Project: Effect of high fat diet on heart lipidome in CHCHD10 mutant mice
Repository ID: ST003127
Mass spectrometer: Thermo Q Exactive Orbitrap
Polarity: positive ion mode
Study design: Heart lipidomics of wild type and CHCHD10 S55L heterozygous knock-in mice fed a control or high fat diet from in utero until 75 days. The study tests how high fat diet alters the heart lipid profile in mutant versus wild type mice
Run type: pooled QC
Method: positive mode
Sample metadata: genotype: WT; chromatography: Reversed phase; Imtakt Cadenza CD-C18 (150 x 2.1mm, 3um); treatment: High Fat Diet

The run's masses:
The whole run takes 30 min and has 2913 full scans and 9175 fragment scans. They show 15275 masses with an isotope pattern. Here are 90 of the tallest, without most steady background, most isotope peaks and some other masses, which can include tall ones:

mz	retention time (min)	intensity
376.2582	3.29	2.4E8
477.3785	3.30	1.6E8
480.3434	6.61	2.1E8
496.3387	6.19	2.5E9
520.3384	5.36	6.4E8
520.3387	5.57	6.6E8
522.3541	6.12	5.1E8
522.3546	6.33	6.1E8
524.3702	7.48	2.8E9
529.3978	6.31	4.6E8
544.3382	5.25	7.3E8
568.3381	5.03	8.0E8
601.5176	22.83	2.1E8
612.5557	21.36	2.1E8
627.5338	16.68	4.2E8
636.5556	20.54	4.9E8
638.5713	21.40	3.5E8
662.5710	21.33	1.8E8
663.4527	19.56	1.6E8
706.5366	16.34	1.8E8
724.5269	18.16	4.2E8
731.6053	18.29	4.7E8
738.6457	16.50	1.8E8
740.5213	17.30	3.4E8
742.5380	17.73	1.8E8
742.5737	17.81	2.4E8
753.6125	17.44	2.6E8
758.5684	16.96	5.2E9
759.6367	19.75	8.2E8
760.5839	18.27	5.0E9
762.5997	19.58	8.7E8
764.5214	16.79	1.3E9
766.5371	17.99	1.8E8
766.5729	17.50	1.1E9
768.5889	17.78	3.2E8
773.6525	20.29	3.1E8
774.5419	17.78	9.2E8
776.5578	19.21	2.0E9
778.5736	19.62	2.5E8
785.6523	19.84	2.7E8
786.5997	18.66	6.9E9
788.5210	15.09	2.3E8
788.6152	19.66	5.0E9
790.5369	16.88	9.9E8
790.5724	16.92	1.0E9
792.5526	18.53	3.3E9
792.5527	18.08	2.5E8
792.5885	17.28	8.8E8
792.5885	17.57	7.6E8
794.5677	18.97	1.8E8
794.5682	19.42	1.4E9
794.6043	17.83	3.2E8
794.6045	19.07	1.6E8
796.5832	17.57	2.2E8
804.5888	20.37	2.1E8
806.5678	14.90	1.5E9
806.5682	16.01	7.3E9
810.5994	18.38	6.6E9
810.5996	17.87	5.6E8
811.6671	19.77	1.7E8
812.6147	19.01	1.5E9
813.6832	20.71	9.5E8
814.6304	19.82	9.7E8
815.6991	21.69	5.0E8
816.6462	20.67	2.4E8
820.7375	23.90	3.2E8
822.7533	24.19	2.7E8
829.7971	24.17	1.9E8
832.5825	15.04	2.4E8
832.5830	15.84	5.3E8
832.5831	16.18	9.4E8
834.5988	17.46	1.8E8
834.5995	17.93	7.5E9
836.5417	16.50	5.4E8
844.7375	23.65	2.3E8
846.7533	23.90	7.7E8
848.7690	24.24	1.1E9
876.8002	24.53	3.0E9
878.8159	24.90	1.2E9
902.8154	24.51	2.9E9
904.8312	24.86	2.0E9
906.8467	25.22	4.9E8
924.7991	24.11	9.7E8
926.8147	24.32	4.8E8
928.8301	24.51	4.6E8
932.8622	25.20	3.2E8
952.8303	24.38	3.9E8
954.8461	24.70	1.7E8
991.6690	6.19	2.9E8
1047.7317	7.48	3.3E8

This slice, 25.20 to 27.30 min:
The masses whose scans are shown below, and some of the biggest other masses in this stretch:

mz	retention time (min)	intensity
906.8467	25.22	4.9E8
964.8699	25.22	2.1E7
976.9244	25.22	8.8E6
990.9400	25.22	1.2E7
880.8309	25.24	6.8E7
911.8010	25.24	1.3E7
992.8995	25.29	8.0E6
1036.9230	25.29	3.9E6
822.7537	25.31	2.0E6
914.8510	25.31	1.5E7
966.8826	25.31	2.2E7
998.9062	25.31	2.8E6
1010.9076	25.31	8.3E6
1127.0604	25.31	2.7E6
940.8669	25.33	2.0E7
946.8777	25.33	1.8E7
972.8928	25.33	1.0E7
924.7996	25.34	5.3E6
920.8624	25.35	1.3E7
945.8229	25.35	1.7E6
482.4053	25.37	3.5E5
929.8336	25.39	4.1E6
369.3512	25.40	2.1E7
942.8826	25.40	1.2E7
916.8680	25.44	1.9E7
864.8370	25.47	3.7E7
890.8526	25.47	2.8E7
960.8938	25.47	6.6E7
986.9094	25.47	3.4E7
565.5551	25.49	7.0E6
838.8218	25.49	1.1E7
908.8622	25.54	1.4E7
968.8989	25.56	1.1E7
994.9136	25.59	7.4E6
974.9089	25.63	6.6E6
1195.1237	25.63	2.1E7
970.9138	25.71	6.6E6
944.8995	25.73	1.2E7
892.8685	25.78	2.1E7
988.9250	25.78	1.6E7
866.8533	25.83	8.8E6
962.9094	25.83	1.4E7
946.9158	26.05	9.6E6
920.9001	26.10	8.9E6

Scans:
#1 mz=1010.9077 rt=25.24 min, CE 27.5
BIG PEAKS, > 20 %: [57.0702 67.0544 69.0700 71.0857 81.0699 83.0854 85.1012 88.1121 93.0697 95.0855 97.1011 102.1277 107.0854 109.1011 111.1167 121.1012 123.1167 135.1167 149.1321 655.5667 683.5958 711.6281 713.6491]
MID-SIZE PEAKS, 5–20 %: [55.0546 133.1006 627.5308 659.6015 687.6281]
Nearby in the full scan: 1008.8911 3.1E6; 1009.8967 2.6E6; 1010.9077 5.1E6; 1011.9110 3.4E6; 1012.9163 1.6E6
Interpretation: Best ion formula, uncertain: C65H120NO6+. Confidence 0.86.
Annotated peaks:
  m/z 711.6281 C47H83O4+
  m/z 687.6281 C45H83O4+
  m/z 683.5958 C45H79O4+
  m/z 655.5667 C43H75O4+
  m/z 149.1321 C11H17+
  m/z 135.1167 C10H15+
  m/z 133.1006 C10H13+
  m/z 123.1167 C9H15+
  m/z 121.1012 C9H13+
  m/z 111.1167 C8H15+
  m/z 109.1011 C8H13+
  m/z 107.0854 C8H11+
  m/z 97.1011 C7H13+
  m/z 95.0855 C7H11+
  m/z 93.0697 C7H9+
  m/z 85.1012 C6H13+
  m/z 83.0854 C6H11+
  m/z 81.0699 C6H9+
  m/z 71.0857 C5H11+
  m/z 69.0700 C5H9+
  m/z 67.0544 C5H7+
  m/z 57.0702 C4H9+
  m/z 55.0546 C4H7+

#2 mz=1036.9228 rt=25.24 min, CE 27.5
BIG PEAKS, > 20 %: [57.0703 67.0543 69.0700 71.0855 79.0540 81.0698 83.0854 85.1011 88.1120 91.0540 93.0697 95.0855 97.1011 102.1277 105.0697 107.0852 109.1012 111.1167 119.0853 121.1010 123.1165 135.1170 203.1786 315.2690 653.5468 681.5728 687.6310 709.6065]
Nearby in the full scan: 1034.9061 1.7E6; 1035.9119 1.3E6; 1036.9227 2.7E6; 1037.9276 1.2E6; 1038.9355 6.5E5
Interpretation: Ion formula C67H122NO6+; adduct and structure open. Confidence 0.96. Likely class: Glycerolipids.
Annotated peaks:
  m/z 315.2690 C22H35O+
  m/z 203.1786 C15H23+
  m/z 135.1170 C10H15+
  m/z 123.1165 C9H15+
  m/z 121.1010 C9H13+
  m/z 119.0853 C9H11+
  m/z 111.1167 C8H15+
  m/z 109.1012 C8H13+
  m/z 107.0852 C8H11+
  m/z 105.0697 C8H9+
  m/z 97.1011 C7H13+
  m/z 95.0855 C7H11+
  m/z 93.0697 C7H9+
  m/z 91.0540 C7H7+
  m/z 85.1011 C6H13+
  m/z 83.0854 C6H11+
  m/z 81.0698 C6H9+
  m/z 79.0540 C6H7+
  m/z 71.0855 C5H11+
  m/z 69.0700 C5H9+
  m/z 67.0543 C5H7+
  m/z 57.0703 C4H9+

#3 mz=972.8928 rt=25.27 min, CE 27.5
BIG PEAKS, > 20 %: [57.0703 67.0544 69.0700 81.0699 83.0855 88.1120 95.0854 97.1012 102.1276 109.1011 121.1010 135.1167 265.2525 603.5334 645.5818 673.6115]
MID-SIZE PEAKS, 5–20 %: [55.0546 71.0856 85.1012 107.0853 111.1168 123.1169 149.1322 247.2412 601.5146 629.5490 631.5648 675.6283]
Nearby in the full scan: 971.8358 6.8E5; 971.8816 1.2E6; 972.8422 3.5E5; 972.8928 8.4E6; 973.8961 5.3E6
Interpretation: Ion formula C62H118NO6+; adduct and structure open. Confidence 0.97. Likely class: Glycerolipids. A better scan would help confirm this.
Annotated peaks:
  m/z 675.6283 C44H83O4+
  m/z 673.6115 C44H81O4+
  m/z 645.5818 C42H77O4+
  m/z 631.5648 C41H75O4+
  m/z 629.5490 C41H73O4+
  m/z 603.5334 C39H71O4+
  m/z 265.2525 C18H33O+
  m/z 247.2412 C18H31+
  m/z 149.1322 C11H17+
  m/z 135.1167 C10H15+
  m/z 123.1169 C9H15+
  m/z 121.1010 C9H13+
  m/z 111.1168 C8H15+
  m/z 109.1011 C8H13+
  m/z 107.0853 C8H11+
  m/z 97.1012 C7H13+
  m/z 95.0854 C7H11+
  m/z 85.1012 C6H13+
  m/z 83.0855 C6H11+
  m/z 81.0699 C6H9+
  m/z 71.0856 C5H11+
  m/z 69.0700 C5H9+
  m/z 67.0544 C5H7+
  m/z 57.0703 C4H9+
  m/z 55.0546 C4H7+

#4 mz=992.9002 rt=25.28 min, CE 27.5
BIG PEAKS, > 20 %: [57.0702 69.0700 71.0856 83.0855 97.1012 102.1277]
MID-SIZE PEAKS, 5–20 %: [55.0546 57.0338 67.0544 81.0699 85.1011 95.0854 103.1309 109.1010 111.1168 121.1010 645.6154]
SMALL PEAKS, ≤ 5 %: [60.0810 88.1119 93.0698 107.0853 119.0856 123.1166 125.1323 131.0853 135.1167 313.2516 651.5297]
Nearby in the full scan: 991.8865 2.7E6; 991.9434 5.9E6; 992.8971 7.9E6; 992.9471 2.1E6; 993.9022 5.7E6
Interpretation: Best ion formula, uncertain: C65H118NO5+. This ion alone may not settle the call. Confidence 0.78.
Annotated peaks:
  m/z 645.6154 C43H81O3+
  m/z 135.1167 C10H15+
  m/z 125.1323 C9H17+
  m/z 123.1166 C9H15+
  m/z 121.1010 C9H13+
  m/z 111.1168 C8H15+
  m/z 109.1010 C8H13+
  m/z 102.1277 C6H16N+
  m/z 97.1012 C7H13+
  m/z 95.0854 C7H11+
  m/z 93.0698 C7H9+
  m/z 85.1011 C6H13+
  m/z 83.0855 C6H11+
  m/z 81.0699 C6H9+
  m/z 71.0856 C5H11+
  m/z 69.0700 C5H9+
  m/z 67.0544 C5H7+
  m/z 57.0702 C4H9+
  m/z 57.0338 C3H5O+
  m/z 55.0546 C4H7+

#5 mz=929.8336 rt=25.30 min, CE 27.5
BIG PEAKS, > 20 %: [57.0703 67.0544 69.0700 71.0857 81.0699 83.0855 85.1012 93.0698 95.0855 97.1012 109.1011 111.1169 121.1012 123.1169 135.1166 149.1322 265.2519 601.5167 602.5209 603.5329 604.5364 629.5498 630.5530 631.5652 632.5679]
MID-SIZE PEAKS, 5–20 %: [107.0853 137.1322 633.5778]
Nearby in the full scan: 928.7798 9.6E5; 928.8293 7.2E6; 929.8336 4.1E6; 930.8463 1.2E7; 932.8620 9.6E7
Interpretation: Best ion formula, uncertain: C59H110NO6+.

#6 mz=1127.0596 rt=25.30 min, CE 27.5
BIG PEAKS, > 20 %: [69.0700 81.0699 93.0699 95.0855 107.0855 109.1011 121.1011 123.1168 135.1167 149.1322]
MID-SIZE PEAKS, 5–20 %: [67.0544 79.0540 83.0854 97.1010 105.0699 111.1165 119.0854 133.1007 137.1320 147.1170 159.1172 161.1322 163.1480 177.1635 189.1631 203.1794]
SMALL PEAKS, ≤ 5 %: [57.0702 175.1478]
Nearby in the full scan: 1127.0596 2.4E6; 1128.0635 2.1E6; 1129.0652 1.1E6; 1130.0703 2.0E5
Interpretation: Best ion formula, uncertain: C80H136NO+. Confidence 0.62.
Structure candidates for C80H132O [M+NH4]+, most likely first:
  Dolichol-16, CC(C)=CCCC(C)=CCCC(C)=CCCC(C)=CCCC(C)=CCCC(C)=CCCC(C)=CCCC(C)=CCCC(C)=CCCC(C)=CCCC(C)=CCCC(C)=CCCC(C)=CCCC(C)=CCCC(C)=CCCC(C)CCO, p=29%
  other, p=71%
Annotated peaks:
  m/z 203.1794 C15H23+
  m/z 189.1631 C14H21+
  m/z 177.1635 C13H21+
  m/z 175.1478 C13H19+
  m/z 163.1480 C12H19+
  m/z 161.1322 C12H17+
  m/z 159.1172 C12H15+
  m/z 149.1322 C11H17+
  m/z 147.1170 C11H15+
  m/z 137.1320 C10H17+
  m/z 135.1167 C10H15+
  m/z 133.1007 C10H13+
  m/z 123.1168 C9H15+
  m/z 121.1011 C9H13+
  m/z 119.0854 C9H11+
  m/z 111.1165 C8H15+
  m/z 109.1011 C8H13+
  m/z 107.0855 C8H11+
  m/z 105.0699 C8H9+
  m/z 97.1010 C7H13+
  m/z 95.0855 C7H11+
  m/z 93.0699 C7H9+
  m/z 83.0854 C6H11+
  m/z 81.0699 C6H9+
  m/z 79.0540 C6H7+
  m/z 69.0700 C5H9+
  m/z 67.0544 C5H7+
  m/z 57.0702 C4H9+

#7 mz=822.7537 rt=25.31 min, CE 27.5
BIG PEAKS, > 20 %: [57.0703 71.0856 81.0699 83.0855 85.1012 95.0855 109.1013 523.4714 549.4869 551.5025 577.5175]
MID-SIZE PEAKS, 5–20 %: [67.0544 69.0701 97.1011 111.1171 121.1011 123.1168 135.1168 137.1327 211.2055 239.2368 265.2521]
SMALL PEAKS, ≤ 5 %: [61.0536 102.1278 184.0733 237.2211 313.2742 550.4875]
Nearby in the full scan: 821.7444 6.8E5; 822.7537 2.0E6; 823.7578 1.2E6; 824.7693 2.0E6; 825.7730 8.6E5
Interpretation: Level 3: TG 48:1 | C51H96O6 | [M+NH4]+. Only the total of carbons and double bonds is known.
Annotated peaks:
  m/z 577.5175 C37H69O4+
  m/z 551.5025 C35H67O4+
  m/z 549.4869 C35H65O4+
  m/z 523.4714 C33H63O4+
  m/z 265.2521 C18H33O+
  m/z 239.2368 C16H31O+
  m/z 211.2055 C14H27O+
  m/z 137.1327 C10H17+
  m/z 135.1168 C10H15+
  m/z 123.1168 C9H15+
  m/z 121.1011 C9H13+
  m/z 111.1171 C8H15+
  m/z 109.1013 C8H13+
  m/z 97.1011 C7H13+
  m/z 95.0855 C7H11+
  m/z 85.1012 C6H13+
  m/z 83.0855 C6H11+
  m/z 81.0699 C6H9+
  m/z 71.0856 C5H11+
  m/z 69.0701 C5H9+
  m/z 67.0544 C5H7+
  m/z 57.0703 C4H9+

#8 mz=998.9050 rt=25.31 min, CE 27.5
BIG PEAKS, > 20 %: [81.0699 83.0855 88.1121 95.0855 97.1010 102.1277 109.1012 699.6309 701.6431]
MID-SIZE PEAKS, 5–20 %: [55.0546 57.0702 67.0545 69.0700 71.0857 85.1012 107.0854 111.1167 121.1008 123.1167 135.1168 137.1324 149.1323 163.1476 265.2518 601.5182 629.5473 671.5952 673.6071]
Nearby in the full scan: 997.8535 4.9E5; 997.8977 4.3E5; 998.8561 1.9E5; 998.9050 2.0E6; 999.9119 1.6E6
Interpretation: Ion formula C64H120NO6+; adduct and structure open. Confidence 0.99. Likely class: Glycerolipids.
Annotated peaks:
  m/z 701.6431 C46H85O4+
  m/z 699.6309 C46H83O4+
  m/z 671.5952 C44H79O4+
  m/z 629.5473 C41H73O4+
  m/z 601.5182 C39H69O4+
  m/z 265.2518 C18H33O+
  m/z 163.1476 C12H19+
  m/z 149.1323 C11H17+
  m/z 137.1324 C10H17+
  m/z 135.1168 C10H15+
  m/z 123.1167 C9H15+
  m/z 121.1008 C9H13+
  m/z 111.1167 C8H15+
  m/z 109.1012 C8H13+
  m/z 107.0854 C8H11+
  m/z 97.1010 C7H13+
  m/z 95.0855 C7H11+
  m/z 85.1012 C6H13+
  m/z 83.0855 C6H11+
  m/z 81.0699 C6H9+
  m/z 71.0857 C5H11+
  m/z 69.0700 C5H9+
  m/z 67.0545 C5H7+
  m/z 57.0702 C4H9+
  m/z 55.0546 C4H7+

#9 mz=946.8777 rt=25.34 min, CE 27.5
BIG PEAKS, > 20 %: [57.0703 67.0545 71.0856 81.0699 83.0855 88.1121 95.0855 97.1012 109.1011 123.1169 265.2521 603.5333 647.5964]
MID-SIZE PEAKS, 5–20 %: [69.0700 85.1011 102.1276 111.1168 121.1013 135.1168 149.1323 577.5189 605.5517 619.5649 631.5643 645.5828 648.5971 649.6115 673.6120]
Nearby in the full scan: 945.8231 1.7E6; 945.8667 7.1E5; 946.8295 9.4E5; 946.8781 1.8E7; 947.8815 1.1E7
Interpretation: Ion formula C60H116NO6+; adduct and structure open. Confidence 0.99. Likely class: Glycerolipids.
Annotated peaks:
  m/z 673.6120 C44H81O4+
  m/z 649.6115 C42H81O4+
  m/z 647.5964 C42H79O4+
  m/z 645.5828 C42H77O4+
  m/z 631.5643 C41H75O4+
  m/z 619.5649 C40H75O4+
  m/z 605.5517 C39H73O4+
  m/z 603.5333 C39H71O4+
  m/z 577.5189 C37H69O4+
  m/z 265.2521 C18H33O+
  m/z 149.1323 C11H17+
  m/z 135.1168 C10H15+
  m/z 123.1169 C9H15+
  m/z 121.1013 C9H13+
  m/z 111.1168 C8H15+
  m/z 109.1011 C8H13+
  m/z 97.1012 C7H13+
  m/z 95.0855 C7H11+
  m/z 85.1011 C6H13+
  m/z 83.0855 C6H11+
  m/z 81.0699 C6H9+
  m/z 71.0856 C5H11+
  m/z 69.0700 C5H9+
  m/z 67.0545 C5H7+
  m/z 57.0703 C4H9+

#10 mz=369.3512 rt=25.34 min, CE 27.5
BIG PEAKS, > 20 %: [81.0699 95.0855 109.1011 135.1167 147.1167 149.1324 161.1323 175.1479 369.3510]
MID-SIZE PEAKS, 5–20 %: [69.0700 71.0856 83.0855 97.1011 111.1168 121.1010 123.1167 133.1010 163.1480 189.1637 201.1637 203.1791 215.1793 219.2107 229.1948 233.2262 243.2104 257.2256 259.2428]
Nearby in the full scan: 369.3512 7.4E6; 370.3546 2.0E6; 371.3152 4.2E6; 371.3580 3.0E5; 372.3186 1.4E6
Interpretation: Ion formula C27H45+; adduct and structure open. Confidence 1.00. Likely class: Steroids and steroid derivatives.
Annotated peaks:
  m/z 369.3510 precursor
  m/z 259.2428 C19H31+ loss of C8H14
  m/z 257.2256 C19H29+ loss of C8H16
  m/z 243.2104 C18H27+ loss of C9H18
  m/z 233.2262 C17H29+ loss of C10H16
  m/z 229.1948 C17H25+ loss of C10H20
  m/z 219.2107 C16H27+ loss of C11H18
  m/z 215.1793 C16H23+ loss of C11H22
  m/z 203.1791 C15H23+ loss of C12H22
  m/z 201.1637 C15H21+ loss of C12H24
  m/z 189.1637 C14H21+ loss of C13H24
  m/z 175.1479 C13H19+ loss of C14H26
  m/z 163.1480 C12H19+
  m/z 161.1323 C12H17+
  m/z 149.1324 C11H17+
  m/z 147.1167 C11H15+
  m/z 135.1167 C10H15+
  m/z 133.1010 C10H13+
  m/z 123.1167 C9H15+
  m/z 121.1010 C9H13+
  m/z 111.1168 C8H15+
  m/z 109.1011 C8H13+
  m/z 97.1011 C7H13+
  m/z 95.0855 C7H11+
  m/z 83.0855 C6H11+
  m/z 81.0699 C6H9+
  m/z 71.0856 C5H11+
  m/z 69.0700 C5H9+

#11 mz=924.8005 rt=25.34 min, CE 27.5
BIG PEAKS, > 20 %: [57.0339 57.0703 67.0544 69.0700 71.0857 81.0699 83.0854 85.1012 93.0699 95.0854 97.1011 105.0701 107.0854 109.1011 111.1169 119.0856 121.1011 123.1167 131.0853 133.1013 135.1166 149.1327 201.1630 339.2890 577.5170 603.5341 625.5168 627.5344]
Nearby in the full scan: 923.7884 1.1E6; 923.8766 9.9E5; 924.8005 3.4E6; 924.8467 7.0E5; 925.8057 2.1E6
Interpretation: Ion formula C59H106NO6+; adduct and structure open. Confidence 0.98. Likely class: Glycerolipids.
Annotated peaks:
  m/z 627.5344 C41H71O4+
  m/z 625.5168 C41H69O4+
  m/z 603.5341 C39H71O4+
  m/z 577.5170 C37H69O4+
  m/z 339.2890 C21H39O3+
  m/z 201.1630 C15H21+
  m/z 149.1327 C11H17+
  m/z 135.1166 C10H15+
  m/z 133.1013 C10H13+
  m/z 131.0853 C10H11+
  m/z 123.1167 C9H15+
  m/z 121.1011 C9H13+
  m/z 119.0856 C9H11+
  m/z 111.1169 C8H15+
  m/z 109.1011 C8H13+
  m/z 107.0854 C8H11+
  m/z 105.0701 C8H9+
  m/z 97.1011 C7H13+
  m/z 95.0854 C7H11+
  m/z 93.0699 C7H9+
  m/z 85.1012 C6H13+
  m/z 83.0854 C6H11+
  m/z 81.0699 C6H9+
  m/z 71.0857 C5H11+
  m/z 69.0700 C5H9+
  m/z 67.0544 C5H7+
  m/z 57.0703 C4H9+
  m/z 57.0339 C3H5O+

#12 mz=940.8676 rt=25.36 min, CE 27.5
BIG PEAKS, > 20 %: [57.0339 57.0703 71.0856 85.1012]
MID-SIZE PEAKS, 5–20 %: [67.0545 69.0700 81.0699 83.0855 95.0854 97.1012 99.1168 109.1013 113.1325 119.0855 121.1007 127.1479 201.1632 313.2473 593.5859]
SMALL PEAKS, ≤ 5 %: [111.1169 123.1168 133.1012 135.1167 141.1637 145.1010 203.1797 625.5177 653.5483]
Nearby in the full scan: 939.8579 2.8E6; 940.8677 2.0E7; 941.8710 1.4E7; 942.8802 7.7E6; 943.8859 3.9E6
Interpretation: Ion formula C61H114NO5+; adduct and structure open. This ion alone may not settle the call. Confidence 0.93.
Annotated peaks:
  m/z 593.5859 C39H77O3+
  m/z 203.1797 C15H23+
  m/z 201.1632 C15H21+
  m/z 145.1010 C11H13+
  m/z 141.1637 C10H21+
  m/z 135.1167 C10H15+
  m/z 133.1012 C10H13+
  m/z 127.1479 C9H19+
  m/z 123.1168 C9H15+
  m/z 121.1007 C9H13+
  m/z 119.0855 C9H11+
  m/z 113.1325 C8H17+
  m/z 111.1169 C8H15+
  m/z 109.1013 C8H13+
  m/z 99.1168 C7H15+
  m/z 97.1012 C7H13+
  m/z 95.0854 C7H11+
  m/z 85.1012 C6H13+
  m/z 83.0855 C6H11+
  m/z 81.0699 C6H9+
  m/z 71.0856 C5H11+
  m/z 69.0700 C5H9+
  m/z 67.0545 C5H7+
  m/z 57.0703 C4H9+
  m/z 57.0339 C3H5O+

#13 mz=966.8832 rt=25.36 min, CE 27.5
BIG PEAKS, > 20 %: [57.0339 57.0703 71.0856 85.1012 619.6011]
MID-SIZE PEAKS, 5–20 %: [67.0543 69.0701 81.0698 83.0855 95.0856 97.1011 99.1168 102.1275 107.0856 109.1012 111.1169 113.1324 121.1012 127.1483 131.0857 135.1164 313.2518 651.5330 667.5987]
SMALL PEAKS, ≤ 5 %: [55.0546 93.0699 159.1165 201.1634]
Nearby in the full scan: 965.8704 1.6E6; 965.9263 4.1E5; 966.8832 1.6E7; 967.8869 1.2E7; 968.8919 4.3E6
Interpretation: Ion formula C63H116NO5+; adduct and structure open. This ion alone may not settle the call. Confidence 0.95.
Annotated peaks:
  m/z 619.6011 C41H79O3+
  m/z 313.2518 C22H33O+
  m/z 201.1634 C15H21+
  m/z 159.1165 C12H15+
  m/z 135.1164 C10H15+
  m/z 131.0857 C10H11+
  m/z 127.1483 C9H19+
  m/z 121.1012 C9H13+
  m/z 113.1324 C8H17+
  m/z 111.1169 C8H15+
  m/z 109.1012 C8H13+
  m/z 107.0856 C8H11+
  m/z 102.1275 C6H16N+
  m/z 99.1168 C7H15+
  m/z 97.1011 C7H13+
  m/z 95.0856 C7H11+
  m/z 93.0699 C7H9+
  m/z 85.1012 C6H13+
  m/z 83.0855 C6H11+
  m/z 81.0698 C6H9+
  m/z 71.0856 C5H11+
  m/z 69.0701 C5H9+
  m/z 67.0543 C5H7+
  m/z 57.0703 C4H9+
  m/z 57.0339 C3H5O+
  m/z 55.0546 C4H7+

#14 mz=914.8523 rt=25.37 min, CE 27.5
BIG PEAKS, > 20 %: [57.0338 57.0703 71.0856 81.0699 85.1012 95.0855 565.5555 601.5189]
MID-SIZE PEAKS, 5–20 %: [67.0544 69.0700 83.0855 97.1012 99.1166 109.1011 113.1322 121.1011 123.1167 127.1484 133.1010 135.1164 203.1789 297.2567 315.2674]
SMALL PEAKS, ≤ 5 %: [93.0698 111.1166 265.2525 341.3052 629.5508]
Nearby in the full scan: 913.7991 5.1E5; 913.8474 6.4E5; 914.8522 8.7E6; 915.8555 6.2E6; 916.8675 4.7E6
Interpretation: Ion formula C59H112NO5+; adduct and structure open. This ion alone may not settle the call. Confidence 0.98.
Annotated peaks:
  m/z 629.5508 C41H73O4+
  m/z 601.5189 C39H69O4+
  m/z 565.5555 C37H73O3+
  m/z 341.3052 C21H41O3+
  m/z 315.2674 C22H35O+
  m/z 297.2567 C22H33+
  m/z 265.2525 C18H33O+
  m/z 203.1789 C15H23+
  m/z 135.1164 C10H15+
  m/z 133.1010 C10H13+
  m/z 127.1484 C9H19+
  m/z 123.1167 C9H15+
  m/z 121.1011 C9H13+
  m/z 113.1322 C8H17+
  m/z 111.1166 C8H15+
  m/z 109.1011 C8H13+
  m/z 99.1166 C7H15+
  m/z 97.1012 C7H13+
  m/z 95.0855 C7H11+
  m/z 93.0698 C7H9+
  m/z 85.1012 C6H13+
  m/z 83.0855 C6H11+
  m/z 81.0699 C6H9+
  m/z 71.0856 C5H11+
  m/z 69.0700 C5H9+
  m/z 67.0544 C5H7+
  m/z 57.0703 C4H9+
  m/z 57.0338 C3H5O+

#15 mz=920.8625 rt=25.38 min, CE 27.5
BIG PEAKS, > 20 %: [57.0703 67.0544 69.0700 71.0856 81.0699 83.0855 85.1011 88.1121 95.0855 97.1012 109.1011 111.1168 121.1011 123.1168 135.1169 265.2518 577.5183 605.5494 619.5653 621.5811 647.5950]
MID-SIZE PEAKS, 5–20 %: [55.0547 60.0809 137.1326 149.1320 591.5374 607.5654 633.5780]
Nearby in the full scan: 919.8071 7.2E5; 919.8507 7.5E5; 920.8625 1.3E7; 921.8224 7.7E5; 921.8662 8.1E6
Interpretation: Ion formula C58H114NO6+; adduct and structure open. Confidence 0.99. Likely class: Glycerolipids.
Annotated peaks:
  m/z 647.5950 C42H79O4+
  m/z 621.5811 C40H77O4+
  m/z 619.5653 C40H75O4+
  m/z 607.5654 C39H75O4+
  m/z 605.5494 C39H73O4+
  m/z 577.5183 C37H69O4+
  m/z 265.2518 C18H33O+
  m/z 149.1320 C11H17+
  m/z 137.1326 C10H17+
  m/z 135.1169 C10H15+
  m/z 123.1168 C9H15+
  m/z 121.1011 C9H13+
  m/z 111.1168 C8H15+
  m/z 109.1011 C8H13+
  m/z 97.1012 C7H13+
  m/z 95.0855 C7H11+
  m/z 85.1011 C6H13+
  m/z 83.0855 C6H11+
  m/z 81.0699 C6H9+
  m/z 71.0856 C5H11+
  m/z 69.0700 C5H9+
  m/z 67.0544 C5H7+
  m/z 57.0703 C4H9+
  m/z 55.0547 C4H7+

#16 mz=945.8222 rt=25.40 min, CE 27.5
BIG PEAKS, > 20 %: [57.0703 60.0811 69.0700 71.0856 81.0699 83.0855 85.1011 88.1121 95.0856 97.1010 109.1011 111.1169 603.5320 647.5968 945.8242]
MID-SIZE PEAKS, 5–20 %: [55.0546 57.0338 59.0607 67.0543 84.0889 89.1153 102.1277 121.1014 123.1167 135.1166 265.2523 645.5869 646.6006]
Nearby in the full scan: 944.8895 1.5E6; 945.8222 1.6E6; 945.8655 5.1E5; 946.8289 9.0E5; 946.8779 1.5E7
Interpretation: By mass alone: 135.1166 C10H15+, 123.1167 C9H15+, 121.1014 C9H13+, 111.1169 C8H15+, 109.1011 C8H13+, 102.1277 C6H16N+, 97.1010 C7H13+, 95.0856 C7H11+, 88.1121 C5H14N+, 85.1011 C6H13+, 83.0855 C6H11+, 81.0699 C6H9+, 71.0856 C5H11+, 69.0700 C5H9+, 67.0543 C5H7+, 60.0811 C3H10N+, 59.0607 C2H7N2+, 57.0703 C4H9+, 57.0338 C3H5O+, 55.0546 C4H7+.

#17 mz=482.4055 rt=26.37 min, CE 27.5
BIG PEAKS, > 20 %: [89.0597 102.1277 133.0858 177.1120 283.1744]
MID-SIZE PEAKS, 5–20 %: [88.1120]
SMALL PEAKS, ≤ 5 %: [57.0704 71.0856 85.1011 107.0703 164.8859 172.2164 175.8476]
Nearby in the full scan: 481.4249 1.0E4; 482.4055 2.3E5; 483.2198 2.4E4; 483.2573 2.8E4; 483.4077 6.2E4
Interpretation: Ion formula C25H56NO7+; adduct and structure open. Confidence 0.98. Likely class: Organooxygen compounds.
Annotated peaks:
  m/z 283.1744 C12H27O7+ loss of C13H29N
  m/z 107.0703 C4H11O3+
  m/z 85.1011 C6H13+

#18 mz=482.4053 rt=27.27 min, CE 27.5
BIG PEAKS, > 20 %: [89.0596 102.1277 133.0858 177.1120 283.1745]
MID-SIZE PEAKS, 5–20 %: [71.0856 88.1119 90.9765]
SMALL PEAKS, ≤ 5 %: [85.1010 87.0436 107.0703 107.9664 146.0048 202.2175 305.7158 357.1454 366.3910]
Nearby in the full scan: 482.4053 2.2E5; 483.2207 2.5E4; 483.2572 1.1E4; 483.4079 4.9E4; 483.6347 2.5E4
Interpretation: Ion formula C25H56NO7+; adduct and structure open. Confidence 0.98. Likely class: Organooxygen compounds.
Annotated peaks:
  m/z 283.1745 C12H27O7+ loss of C13H29N
  m/z 107.0703 C4H11O3+
  m/z 87.0436 C4H7O2+
  m/z 71.0856 C5H11+

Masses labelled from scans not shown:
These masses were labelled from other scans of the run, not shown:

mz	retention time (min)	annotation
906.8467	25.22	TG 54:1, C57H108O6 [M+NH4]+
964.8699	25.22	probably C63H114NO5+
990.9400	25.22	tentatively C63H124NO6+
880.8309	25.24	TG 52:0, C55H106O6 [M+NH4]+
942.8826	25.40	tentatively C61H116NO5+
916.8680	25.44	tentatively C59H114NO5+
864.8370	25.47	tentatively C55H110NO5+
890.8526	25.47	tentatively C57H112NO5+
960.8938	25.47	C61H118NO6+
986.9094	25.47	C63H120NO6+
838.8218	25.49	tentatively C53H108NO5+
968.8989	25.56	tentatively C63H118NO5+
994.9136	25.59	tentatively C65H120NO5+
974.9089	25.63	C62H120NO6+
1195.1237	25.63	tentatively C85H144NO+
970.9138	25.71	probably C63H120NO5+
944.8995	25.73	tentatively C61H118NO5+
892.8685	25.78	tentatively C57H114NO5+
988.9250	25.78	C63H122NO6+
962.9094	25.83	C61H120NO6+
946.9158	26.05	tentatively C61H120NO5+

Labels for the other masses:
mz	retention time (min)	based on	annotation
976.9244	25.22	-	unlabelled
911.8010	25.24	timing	probably [M+Na]+ of the molecule that gives 906.8467 (TG 54:1)
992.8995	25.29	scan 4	tentatively C65H118NO5+
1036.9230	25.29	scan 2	C67H122NO6+
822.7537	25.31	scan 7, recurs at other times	TG 48:1, C51H96O6 [M+NH4]+ (perhaps background, or a peak's tail)
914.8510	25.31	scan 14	probably C59H112NO5+
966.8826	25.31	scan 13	probably C63H116NO5+
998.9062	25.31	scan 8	C64H120NO6+
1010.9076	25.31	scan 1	tentatively C65H120NO6+
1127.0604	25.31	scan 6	tentatively C80H136NO+
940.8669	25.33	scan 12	probably C61H114NO5+
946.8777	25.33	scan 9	C60H116NO6+
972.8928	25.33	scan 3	probably C62H118NO6+
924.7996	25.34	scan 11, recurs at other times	C59H106NO6+ (perhaps background, or a peak's tail)
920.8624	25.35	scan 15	C58H114NO6+
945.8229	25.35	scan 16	unlabelled
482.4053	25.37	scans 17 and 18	C25H56NO7+
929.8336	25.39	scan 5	perhaps an isotope peak of C59H110NO6+
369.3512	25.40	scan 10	C27H45+
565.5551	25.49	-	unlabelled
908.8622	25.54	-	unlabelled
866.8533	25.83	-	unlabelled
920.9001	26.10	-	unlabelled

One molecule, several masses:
- At 25.22 min, 2 masses probably come from one molecule, TG 54:1 (C57H108O6): 906.8467 [M+NH4]+ and 911.8010 [M+Na]+.